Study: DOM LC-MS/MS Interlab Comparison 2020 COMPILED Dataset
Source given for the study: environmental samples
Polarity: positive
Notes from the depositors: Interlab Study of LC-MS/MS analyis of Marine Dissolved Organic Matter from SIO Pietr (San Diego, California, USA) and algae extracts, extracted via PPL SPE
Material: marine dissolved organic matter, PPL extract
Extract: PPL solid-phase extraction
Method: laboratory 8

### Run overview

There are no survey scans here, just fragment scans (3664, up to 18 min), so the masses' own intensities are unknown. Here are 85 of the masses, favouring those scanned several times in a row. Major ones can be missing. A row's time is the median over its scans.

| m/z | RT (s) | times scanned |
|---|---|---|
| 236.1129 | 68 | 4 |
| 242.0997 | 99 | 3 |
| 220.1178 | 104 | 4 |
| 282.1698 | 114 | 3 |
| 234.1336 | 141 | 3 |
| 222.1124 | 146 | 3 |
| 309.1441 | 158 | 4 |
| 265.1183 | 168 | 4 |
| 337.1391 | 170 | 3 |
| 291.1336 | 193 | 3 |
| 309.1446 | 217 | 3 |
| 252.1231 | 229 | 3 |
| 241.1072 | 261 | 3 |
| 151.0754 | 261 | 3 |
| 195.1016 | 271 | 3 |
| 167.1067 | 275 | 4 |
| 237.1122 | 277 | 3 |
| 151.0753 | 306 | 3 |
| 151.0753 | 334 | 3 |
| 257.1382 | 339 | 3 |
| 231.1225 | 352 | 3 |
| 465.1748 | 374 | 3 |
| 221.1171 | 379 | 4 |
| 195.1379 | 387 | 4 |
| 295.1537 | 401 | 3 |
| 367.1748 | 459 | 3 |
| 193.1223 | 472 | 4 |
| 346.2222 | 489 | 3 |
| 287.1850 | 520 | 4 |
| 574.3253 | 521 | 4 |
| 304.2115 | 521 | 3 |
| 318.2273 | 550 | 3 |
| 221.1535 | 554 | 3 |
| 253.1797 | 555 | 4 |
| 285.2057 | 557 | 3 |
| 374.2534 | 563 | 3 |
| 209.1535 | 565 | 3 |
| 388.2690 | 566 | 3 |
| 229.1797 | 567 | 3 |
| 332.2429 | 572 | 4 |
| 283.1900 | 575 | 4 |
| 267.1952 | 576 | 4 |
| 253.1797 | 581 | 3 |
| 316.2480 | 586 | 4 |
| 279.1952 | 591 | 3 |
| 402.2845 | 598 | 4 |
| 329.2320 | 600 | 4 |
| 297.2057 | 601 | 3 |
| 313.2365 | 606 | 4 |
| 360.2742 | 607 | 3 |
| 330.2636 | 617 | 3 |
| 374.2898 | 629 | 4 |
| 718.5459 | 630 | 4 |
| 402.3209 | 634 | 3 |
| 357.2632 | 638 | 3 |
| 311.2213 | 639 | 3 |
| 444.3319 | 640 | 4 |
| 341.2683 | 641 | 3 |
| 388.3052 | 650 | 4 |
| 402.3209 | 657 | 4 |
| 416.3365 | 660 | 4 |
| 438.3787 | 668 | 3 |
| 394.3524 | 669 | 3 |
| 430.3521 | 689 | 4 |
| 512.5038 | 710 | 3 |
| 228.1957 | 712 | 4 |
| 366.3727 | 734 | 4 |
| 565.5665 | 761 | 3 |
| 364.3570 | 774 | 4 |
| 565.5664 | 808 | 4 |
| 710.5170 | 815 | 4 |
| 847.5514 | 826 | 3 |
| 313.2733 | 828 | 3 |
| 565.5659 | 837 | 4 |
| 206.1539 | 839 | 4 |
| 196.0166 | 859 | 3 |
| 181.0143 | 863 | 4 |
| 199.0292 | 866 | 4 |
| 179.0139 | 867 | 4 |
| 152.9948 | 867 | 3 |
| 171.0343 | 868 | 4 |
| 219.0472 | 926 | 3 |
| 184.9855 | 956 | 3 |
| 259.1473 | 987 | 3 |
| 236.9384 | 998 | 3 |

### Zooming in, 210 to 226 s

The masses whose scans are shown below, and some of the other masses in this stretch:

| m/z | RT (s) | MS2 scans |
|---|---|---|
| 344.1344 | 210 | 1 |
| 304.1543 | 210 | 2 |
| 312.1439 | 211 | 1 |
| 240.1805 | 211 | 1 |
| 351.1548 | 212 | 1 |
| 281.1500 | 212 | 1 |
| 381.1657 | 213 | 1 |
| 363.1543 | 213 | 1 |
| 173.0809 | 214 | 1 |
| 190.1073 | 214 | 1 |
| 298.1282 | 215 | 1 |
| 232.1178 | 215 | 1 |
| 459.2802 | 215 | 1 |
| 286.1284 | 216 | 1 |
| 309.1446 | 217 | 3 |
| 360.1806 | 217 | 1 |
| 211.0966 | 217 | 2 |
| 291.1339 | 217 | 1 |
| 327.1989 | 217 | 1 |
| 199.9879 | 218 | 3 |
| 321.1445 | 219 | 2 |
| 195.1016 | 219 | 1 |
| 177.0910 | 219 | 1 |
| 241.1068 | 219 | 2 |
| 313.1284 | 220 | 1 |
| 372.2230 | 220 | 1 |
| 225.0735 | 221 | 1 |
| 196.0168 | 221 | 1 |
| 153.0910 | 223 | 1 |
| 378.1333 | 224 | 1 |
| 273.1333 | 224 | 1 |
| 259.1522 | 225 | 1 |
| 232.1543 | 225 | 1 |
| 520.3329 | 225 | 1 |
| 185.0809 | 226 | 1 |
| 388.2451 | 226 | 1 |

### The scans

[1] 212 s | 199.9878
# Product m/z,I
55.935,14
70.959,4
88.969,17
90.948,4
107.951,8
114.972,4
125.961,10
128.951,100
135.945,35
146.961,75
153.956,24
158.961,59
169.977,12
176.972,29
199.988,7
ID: Reads as inorganic or metal-containing ion. Estimated probability 0.80.

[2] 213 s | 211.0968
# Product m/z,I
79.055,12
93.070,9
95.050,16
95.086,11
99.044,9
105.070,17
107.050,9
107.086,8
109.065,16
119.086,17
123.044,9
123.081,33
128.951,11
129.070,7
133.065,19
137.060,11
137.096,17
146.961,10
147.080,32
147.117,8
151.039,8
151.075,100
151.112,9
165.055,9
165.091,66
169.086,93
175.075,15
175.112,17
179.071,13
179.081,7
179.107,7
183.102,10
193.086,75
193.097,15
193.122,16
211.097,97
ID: Likely formula C11H14O4 ([M+H]+, ion C11H15O4+). Estimated probability 0.80.
Peak formulas, by exact mass:
  79.055 C6H7+ loss of C5H8O4
  93.070 C7H9+ loss of C4H6O4
  95.050 C6H7O+ loss of C5H8O3
  95.086 C7H11+ loss of C4H4O4
  99.044 C5H7O2+ loss of C6H8O2
  105.070 C8H9+ loss of C3H6O4
  107.050 C7H7O+ loss of C4H8O3
  107.086 C8H11+ loss of C3H4O4
  109.065 C7H9O+ loss of C4H6O3
  119.086 C9H11+ loss of C2H4O4
  123.044 C7H7O2+ loss of C4H8O2
  123.081 C8H11O+ loss of C3H4O3
  129.070 C10H9+
  133.065 C9H9O+ loss of C2H6O3
  137.060 C8H9O2+ loss of C3H6O2
  137.096 C9H13O+ loss of C2H2O3
  147.080 C10H11O+ loss of CH2O2 + H2O
  151.039 C8H7O3+ loss of C3H8O
  151.075 C9H11O2+ loss of C2H4O2
  165.055 C9H9O3+ loss of C2H6O
  165.091 C10H13O2+ loss of CH2O2
  169.086 C9H13O3+ loss of C2H2O
  175.075 C11H11O2+ loss of 2 H2O
  179.071 C10H11O3+ loss of CH4O
  183.102 C10H15O3+ loss of CO
  193.086 C11H13O3+ loss of H2O
  211.097 C11H15O4+ precursor

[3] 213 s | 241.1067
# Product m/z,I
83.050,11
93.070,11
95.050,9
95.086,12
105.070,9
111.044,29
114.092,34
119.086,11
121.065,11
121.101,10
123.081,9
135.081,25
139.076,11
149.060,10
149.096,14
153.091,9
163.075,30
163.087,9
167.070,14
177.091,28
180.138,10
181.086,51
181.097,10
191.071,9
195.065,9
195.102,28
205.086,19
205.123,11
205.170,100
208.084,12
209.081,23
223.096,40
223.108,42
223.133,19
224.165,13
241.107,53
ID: Likely formula C12H16O5 ([M+H]+, ion C12H17O5+). Estimated probability 0.85.
Peak formulas, by exact mass:
  83.050 C5H7O+ loss of C7H10O4
  93.070 C7H9+ loss of C5H8O5
  95.050 C6H7O+ loss of C6H10O4
  95.086 C7H11+ loss of C5H6O5
  105.070 C8H9+ loss of C4H8O5
  111.044 C6H7O2+ loss of C6H10O3
  119.086 C9H11+ loss of C3H6O5
  121.065 C8H9O+ loss of C4H8O4
  121.101 C9H13+ loss of C3H4O5
  123.081 C8H11O+ loss of C4H6O4
  135.081 C9H11O+ loss of C3H6O4
  139.076 C8H11O2+ loss of C4H6O3
  149.060 C9H9O2+ loss of C3H8O3
  149.096 C10H13O+ loss of C2H4O4
  153.091 C9H13O2+ loss of C3H4O3
  163.075 C10H11O2+ loss of C2H6O3
  167.070 C9H11O3+ loss of C3H6O2
  177.091 C11H13O2+ loss of CH2O2 + H2O
  181.086 C10H13O3+ loss of C2H4O2
  191.071 C11H11O3+
  195.065 C10H11O4+ loss of C2H6O
  195.102 C11H15O3+ loss of CH2O2
  205.086 C12H13O3+ loss of 2 H2O
  209.081 C11H13O4+ loss of CH4O
  223.096 C12H15O4+ loss of H2O
  241.107 C12H17O5+ precursor

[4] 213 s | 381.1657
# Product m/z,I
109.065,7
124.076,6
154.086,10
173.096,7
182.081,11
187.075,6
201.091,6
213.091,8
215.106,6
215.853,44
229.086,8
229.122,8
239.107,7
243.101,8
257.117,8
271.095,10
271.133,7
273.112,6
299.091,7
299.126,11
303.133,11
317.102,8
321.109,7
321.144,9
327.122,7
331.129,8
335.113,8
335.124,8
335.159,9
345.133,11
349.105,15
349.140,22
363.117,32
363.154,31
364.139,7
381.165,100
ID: Likely formula C18H24N2O7 ([M+H]+, ion C18H25N2O7+). Estimated probability 0.82.
Peak formulas, by exact mass:
  109.065 C7H9O+
  124.076 C7H10NO+
  154.086 C8H12NO2+
  173.096 C12H13O+
  182.081 C9H12NO3+ loss of C9H13NO4
  187.075 C12H11O2+ loss of C6H14N2O5
  201.091 C13H13O2+ loss of C5H12N2O5
  213.091 C14H13O2+ loss of C4H12N2O5
  215.106 C14H15O2+ loss of C4H10N2O5
  229.086 C14H13O3+ loss of C4H12N2O4
  229.122 C15H17O2+ loss of C3H8N2O5
  239.107 C16H15O2+
  243.101 C15H15O3+ loss of C3H10N2O4
  271.133 C17H19O3+ loss of CH6N2O4
  273.112 C16H17O4+ loss of C2H8N2O3
  317.102 C17H17O6+
  321.109 C15H17N2O6+ loss of C3H8O
  321.144 C16H21N2O5+ loss of C2H4O2
  331.129 C17H19N2O5+
  335.113 C17H19O7+ loss of CH6N2
  335.124 C16H19N2O6+ loss of C2H6O
  349.140 C17H21N2O6+ loss of CH4O
  364.139 C18H22NO7+ loss of NH3
  381.165 C18H25N2O7+ precursor

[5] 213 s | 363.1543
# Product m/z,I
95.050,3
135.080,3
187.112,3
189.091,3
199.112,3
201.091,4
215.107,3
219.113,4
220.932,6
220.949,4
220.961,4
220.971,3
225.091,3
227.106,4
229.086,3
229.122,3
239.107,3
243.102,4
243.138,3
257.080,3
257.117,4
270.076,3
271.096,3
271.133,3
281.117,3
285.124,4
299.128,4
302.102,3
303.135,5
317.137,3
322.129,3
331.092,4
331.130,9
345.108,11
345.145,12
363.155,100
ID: Reads as metal adduct ion. Estimated probability 0.62.

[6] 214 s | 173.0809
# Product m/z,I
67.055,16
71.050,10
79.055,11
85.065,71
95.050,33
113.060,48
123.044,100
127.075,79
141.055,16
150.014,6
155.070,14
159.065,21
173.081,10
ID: Ion formula C8H13O4+; adduct and structure open. Estimated probability 1.00.
Peak formulas, by exact mass:
  67.055 C5H7+ loss of C3H6O4
  71.050 C4H7O+ loss of C4H6O3
  79.055 C6H7+ loss of C2H6O4
  85.065 C5H9O+ loss of C3H4O3
  95.050 C6H7O+ loss of C2H6O3
  113.060 C6H9O2+ loss of C2H4O2
  123.044 C7H7O2+
  127.075 C7H11O2+ loss of CH2O2
  141.055 C7H9O3+ loss of CH4O
  155.070 C8H11O3+ loss of H2O
  159.065 C7H11O4+ loss of CH2
  173.081 C8H13O4+ precursor

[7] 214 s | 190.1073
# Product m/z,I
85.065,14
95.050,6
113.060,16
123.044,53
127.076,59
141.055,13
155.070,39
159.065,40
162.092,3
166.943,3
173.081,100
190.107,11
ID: Likely formula C8H12O4 ([M+NH4]+, ion C8H16NO4+). Estimated probability 0.97.
Ranked candidates for C8H12O4 [M+NH4]+:
  methyl 5,5-dimethyl-2-oxooxolane-3-carboxylate, COC(=O)C1CC(C)(C)OC1=O (0.09)
  methyl (2R,3R)-2,3-dimethyl-5-oxooxolane-2-carboxylate, COC(=O)C1(C)OC(=O)CC1C (0.03)
  none of these (0.88)
Peak formulas, by exact mass:
  85.065 C5H9O+ loss of C3H7NO3
  95.050 C6H7O+
  113.060 C6H9O2+ loss of C2H7NO2
  123.044 C7H7O2+
  127.076 C7H11O2+ loss of CH5NO2
  141.055 C7H9O3+
  155.070 C8H11O3+ loss of H2O + NH3
  159.065 C7H11O4+ loss of CH5N
  173.081 C8H13O4+ loss of NH3
  190.107 C8H16NO4+ precursor

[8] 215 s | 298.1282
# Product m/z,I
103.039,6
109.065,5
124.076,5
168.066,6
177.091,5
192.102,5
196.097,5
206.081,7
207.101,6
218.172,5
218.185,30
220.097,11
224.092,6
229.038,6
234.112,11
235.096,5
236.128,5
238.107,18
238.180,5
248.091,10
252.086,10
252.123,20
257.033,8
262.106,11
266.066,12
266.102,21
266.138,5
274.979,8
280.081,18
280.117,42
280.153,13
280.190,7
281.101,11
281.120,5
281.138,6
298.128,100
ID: Ion formula C14H20NO6+; adduct and structure open.

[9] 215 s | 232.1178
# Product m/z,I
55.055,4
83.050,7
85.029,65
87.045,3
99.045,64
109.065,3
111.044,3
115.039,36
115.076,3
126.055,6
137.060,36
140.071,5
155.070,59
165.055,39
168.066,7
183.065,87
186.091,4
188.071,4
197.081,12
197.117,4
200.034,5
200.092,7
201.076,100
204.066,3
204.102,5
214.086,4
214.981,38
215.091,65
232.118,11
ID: Likely formula C10H14O5 ([M+NH4]+, ion C10H18NO5+). Estimated probability 0.95.
Peak formulas, by exact mass:
  83.050 C5H7O+ loss of C5H11NO4
  85.029 C4H5O2+ loss of C6H13NO3
  99.045 C5H7O2+ loss of C5H11NO3
  115.039 C5H7O3+ loss of C5H11NO2
  137.060 C8H9O2+
  155.070 C8H11O3+ loss of C2H7NO2
  165.055 C9H9O3+
  168.066 C8H10NO3+
  183.065 C9H11O4+
  197.081 C10H13O4+ loss of H2O + NH3
  200.092 C9H14NO4+ loss of CH4O
  201.076 C9H13O5+ loss of CH5N
  215.091 C10H15O5+ loss of NH3
  232.118 C10H18NO5+ precursor

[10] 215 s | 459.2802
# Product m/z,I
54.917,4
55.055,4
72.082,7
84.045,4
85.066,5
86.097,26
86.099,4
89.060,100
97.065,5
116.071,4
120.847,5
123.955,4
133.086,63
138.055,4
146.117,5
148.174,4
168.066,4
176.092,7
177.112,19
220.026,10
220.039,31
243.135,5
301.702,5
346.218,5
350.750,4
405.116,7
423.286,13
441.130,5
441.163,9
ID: Low-mass fragments fit 133.086 C6H13O3+, 89.060 C4H9O2+, 86.097 C5H12N+. No confident formula. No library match.

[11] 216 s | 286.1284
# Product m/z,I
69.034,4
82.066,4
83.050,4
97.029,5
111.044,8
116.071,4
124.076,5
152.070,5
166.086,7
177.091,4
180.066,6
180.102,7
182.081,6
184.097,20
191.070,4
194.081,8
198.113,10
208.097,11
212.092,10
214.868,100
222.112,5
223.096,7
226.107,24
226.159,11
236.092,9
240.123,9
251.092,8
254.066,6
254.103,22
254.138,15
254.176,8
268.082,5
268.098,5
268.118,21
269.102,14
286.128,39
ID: Ion formula probably C13H20NO6+.

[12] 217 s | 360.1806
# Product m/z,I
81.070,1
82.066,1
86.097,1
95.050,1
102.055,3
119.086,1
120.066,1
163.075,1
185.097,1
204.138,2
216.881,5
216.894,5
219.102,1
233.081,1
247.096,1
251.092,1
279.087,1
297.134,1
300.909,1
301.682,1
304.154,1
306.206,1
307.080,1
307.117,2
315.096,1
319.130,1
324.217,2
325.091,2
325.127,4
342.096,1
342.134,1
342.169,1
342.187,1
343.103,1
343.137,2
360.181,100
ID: Ion formula probably C20H26NO5+. Another ion of the same compound would help confirm this.

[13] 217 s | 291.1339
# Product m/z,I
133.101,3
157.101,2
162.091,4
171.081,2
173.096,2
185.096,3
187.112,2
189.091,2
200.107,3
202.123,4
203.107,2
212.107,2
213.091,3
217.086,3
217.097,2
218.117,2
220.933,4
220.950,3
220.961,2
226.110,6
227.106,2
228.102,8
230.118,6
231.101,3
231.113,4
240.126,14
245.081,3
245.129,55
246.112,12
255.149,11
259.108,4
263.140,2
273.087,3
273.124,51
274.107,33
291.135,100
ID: Ion formula C15H19N2O4+; adduct and structure open. Estimated probability 0.98.
Peak formulas, by exact mass:
  133.101 C10H13+ loss of C5H6N2O4
  157.101 C12H13+ loss of C3H6N2O4
  162.091 C10H12NO+ loss of C5H7NO3
  171.081 C12H11O+ loss of C3H8N2O3
  185.096 C13H13O+ loss of C2H6N2O3
  187.112 C13H15O+ loss of C2H4N2O3
  200.107 C13H14NO+ loss of C2H5NO3
  202.123 C13H16NO+ loss of C2H3NO3
  203.107 C13H15O2+ loss of C2H4N2O2
  212.107 C14H14NO+ loss of CH5NO3
  213.091 C14H13O2+ loss of CH6N2O2
  217.086 C13H13O3+ loss of C2H6N2O
  226.110 C14H14N2O+•
  228.102 C14H14NO2+ loss of CH5NO2
  230.118 C14H16NO2+ loss of CH3NO2
  231.101 C14H15O3+ loss of CH4N2O
  231.113 C13H15N2O2+ loss of C2H4O2
  245.081 C14H13O4+ loss of CH6N2
  245.129 C14H17N2O2+ loss of CH2O2
  246.112 C14H16NO3+ loss of CH3NO
  259.108 C14H15N2O3+ loss of CH4O
  273.124 C15H17N2O3+ loss of H2O
  274.107 C15H16NO4+ loss of NH3
  291.135 C15H19N2O4+ precursor

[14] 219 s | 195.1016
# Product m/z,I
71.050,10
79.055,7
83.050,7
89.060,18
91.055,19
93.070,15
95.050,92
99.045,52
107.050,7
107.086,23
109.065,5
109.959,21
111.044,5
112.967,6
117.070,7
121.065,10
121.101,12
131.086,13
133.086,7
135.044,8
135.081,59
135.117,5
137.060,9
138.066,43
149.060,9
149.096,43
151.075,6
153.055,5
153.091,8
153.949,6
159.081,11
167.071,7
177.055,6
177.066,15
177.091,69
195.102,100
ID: Ion formula C11H15O3+; adduct and structure open. Estimated probability 1.00.
Peak formulas, by exact mass:
  71.050 C4H7O+ loss of C7H8O2
  79.055 C6H7+ loss of C5H8O3
  83.050 C5H7O+ loss of C6H8O2
  91.055 C7H7+ loss of C4H8O3
  93.070 C7H9+ loss of C4H6O3
  95.050 C6H7O+ loss of C5H8O2
  99.045 C5H7O2+ loss of C6H8O
  107.050 C7H7O+ loss of C4H8O2
  107.086 C8H11+ loss of C3H4O3
  109.065 C7H9O+ loss of C4H6O2
  111.044 C6H7O2+ loss of C5H8O
  117.070 C9H9+ loss of C2H6O3
  121.065 C8H9O+ loss of C3H6O2
  121.101 C9H13+ loss of C2H2O3
  131.086 C10H11+ loss of CH2O2 + H2O
  135.044 C8H7O2+ loss of C3H8O
  135.081 C9H11O+ loss of C2H4O2
  137.060 C8H9O2+ loss of C3H6O
  149.060 C9H9O2+ loss of C2H6O
  149.096 C10H13O+ loss of CH2O2
  151.075 C9H11O2+ loss of C2H4O
  153.055 C8H9O3+ loss of C3H6
  153.091 C9H13O2+ loss of C2H2O
  159.081 C11H11O+ loss of 2 H2O
  167.071 C9H11O3+ loss of C2H4
  177.091 C11H13O2+ loss of H2O
  195.102 C11H15O3+ precursor

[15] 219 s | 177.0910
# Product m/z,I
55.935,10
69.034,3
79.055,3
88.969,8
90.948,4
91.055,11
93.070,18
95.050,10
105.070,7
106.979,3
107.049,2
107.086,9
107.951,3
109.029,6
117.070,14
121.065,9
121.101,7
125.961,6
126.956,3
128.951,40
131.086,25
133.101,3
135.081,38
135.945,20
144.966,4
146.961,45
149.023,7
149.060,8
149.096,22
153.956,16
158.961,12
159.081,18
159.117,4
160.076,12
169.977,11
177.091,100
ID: Ion formula C11H13O2+; adduct and structure open. Estimated probability 0.99.
Peak formulas, by exact mass:
  69.034 C4H5O+ loss of C7H8O
  79.055 C6H7+ loss of C5H6O2
  91.055 C7H7+ loss of C4H6O2
  93.070 C7H9+ loss of C4H4O2
  95.050 C6H7O+ loss of C5H6O
  105.070 C8H9+ loss of C3H4O2
  107.049 C7H7O+ loss of C4H6O
  107.086 C8H11+ loss of C3H2O2
  109.029 C6H5O2+ loss of C5H8
  117.070 C9H9+ loss of C2H4O2
  121.065 C8H9O+ loss of C3H4O
  121.101 C9H13+ loss of C2O2
  131.086 C10H11+ loss of CH2O2
  133.101 C10H13+ loss of CO2
  135.081 C9H11O+ loss of C2H2O
  149.060 C9H9O2+ loss of C2H4
  149.096 C10H13O+ loss of CO
  159.081 C11H11O+ loss of H2O
  177.091 C11H13O2+ precursor

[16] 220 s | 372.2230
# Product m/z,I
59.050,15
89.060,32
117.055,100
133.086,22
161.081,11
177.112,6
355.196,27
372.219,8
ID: Likely COC(=O)COCCOCCOCCOCCOCCOCCO (C15H30O9, [M+NH4]+). Estimated probability 0.73. Class: Carboxylic acids and derivatives.
Ranked candidates for C15H30O9 [M+NH4]+:
  COC(=O)COCCOCCOCCOCCOCCOCCO (0.73)
  O=C(O)CCOCCOCCOCCOCCOCCOCCO (0.05)
  none of these (0.22)
Peak formulas, by exact mass:
  59.050 C3H7O+
  89.060 C4H9O2+ from *CCOCCO
  117.055 C5H9O3+
  133.086 C6H13O3+ from *CCOCCOCCO
  161.081 C7H13O4+
  177.112 C8H17O4+ from *CCOCCOCCOCCO
  355.196 C15H31O9+ loss of NH3

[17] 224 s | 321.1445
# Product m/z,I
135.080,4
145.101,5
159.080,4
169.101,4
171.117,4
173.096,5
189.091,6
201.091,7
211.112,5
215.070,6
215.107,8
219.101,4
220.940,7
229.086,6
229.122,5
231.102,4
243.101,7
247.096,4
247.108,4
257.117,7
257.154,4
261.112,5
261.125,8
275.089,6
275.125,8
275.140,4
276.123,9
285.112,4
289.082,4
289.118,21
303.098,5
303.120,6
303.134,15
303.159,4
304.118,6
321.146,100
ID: Ion formula C16H21N2O5+; adduct and structure open. A better scan would help confirm this. Estimated probability 0.97.
Peak formulas, by exact mass:
  135.080 C9H11O+ loss of C7H10N2O4
  145.101 C11H13+ loss of C5H8N2O5
  159.080 C11H11O+ loss of C5H10N2O4
  169.101 C13H13+ loss of C3H8N2O5
  171.117 C13H15+ loss of C3H6N2O5
  173.096 C12H13O+ loss of C4H8N2O4
  189.091 C12H13O2+ loss of C4H8N2O3
  201.091 C13H13O2+ loss of C3H8N2O3
  211.112 C15H15O+ loss of CH6N2O4
  215.070 C13H11O3+ loss of C3H10N2O2
  215.107 C14H15O2+ loss of C2H6N2O3
  219.101 C13H15O3+ loss of C3H6N2O2
  229.086 C14H13O3+ loss of C2H8N2O2
  229.122 C15H17O2+ loss of CH4N2O3
  231.102 C14H15O3+ loss of C2H6N2O2
  243.101 C15H15O3+ loss of CH6N2O2
  247.096 C14H15O4+ loss of C2H6N2O
  247.108 C13H15N2O3+ loss of C3H6O2
  275.140 C15H19N2O3+ loss of CH2O2
  276.123 C15H18NO4+ loss of CH3NO
  289.118 C15H17N2O4+ loss of CH4O
  303.134 C16H19N2O4+ loss of H2O
  304.118 C16H18NO5+ loss of NH3
  321.146 C16H21N2O5+ precursor

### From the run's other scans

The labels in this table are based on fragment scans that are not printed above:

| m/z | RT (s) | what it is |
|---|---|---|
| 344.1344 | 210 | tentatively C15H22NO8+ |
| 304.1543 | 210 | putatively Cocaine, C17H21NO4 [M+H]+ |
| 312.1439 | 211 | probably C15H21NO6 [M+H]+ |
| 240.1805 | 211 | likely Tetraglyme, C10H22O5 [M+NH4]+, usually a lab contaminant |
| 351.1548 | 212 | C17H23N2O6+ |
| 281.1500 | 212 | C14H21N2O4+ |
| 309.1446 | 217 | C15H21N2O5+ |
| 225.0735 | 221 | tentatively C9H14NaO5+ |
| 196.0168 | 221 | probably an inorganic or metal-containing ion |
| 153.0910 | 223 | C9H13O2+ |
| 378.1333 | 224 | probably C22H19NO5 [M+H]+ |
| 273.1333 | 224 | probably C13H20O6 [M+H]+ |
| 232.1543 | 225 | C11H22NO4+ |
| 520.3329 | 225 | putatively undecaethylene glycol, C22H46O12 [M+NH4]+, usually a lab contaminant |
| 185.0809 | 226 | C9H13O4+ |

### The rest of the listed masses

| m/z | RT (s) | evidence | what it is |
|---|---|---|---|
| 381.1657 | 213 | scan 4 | probably C18H24N2O7 [M+H]+ |
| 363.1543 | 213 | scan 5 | probably a metal adduct ion |
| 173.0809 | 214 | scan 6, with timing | probably [M+H]+ of the molecule that gives 190.1073 (C8H12O4) |
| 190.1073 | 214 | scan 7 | probably C8H12O4 [M+NH4]+ |
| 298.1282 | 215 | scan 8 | probably C14H20NO6+ |
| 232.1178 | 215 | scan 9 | probably C10H14O5 [M+NH4]+ |
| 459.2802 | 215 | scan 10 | unknown |
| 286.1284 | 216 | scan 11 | tentatively C13H20NO6+ |
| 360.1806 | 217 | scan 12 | tentatively C20H26NO5+ |
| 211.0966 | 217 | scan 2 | probably C11H14O4 [M+H]+ |
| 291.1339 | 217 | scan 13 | C15H19N2O4+ |
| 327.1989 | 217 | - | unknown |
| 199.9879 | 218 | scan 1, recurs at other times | probably an inorganic or metal-containing ion (perhaps background, or a peak's tail) |
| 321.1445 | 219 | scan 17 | probably C16H21N2O5+ |
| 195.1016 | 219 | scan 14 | C11H15O3+ |
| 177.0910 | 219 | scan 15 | C11H13O2+ |
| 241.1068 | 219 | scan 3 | probably C12H16O5 [M+H]+ |
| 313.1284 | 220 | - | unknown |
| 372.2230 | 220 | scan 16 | likely COC(=O)COCCOCCOCCOCCOCCOCCO, C15H30O9 [M+NH4]+, usually a lab contaminant |
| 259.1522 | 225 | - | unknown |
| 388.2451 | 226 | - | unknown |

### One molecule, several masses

- At 214 s, 2 masses probably come from one molecule, C8H12O4: 190.1073 [M+NH4]+ and 173.0809 [M+H]+.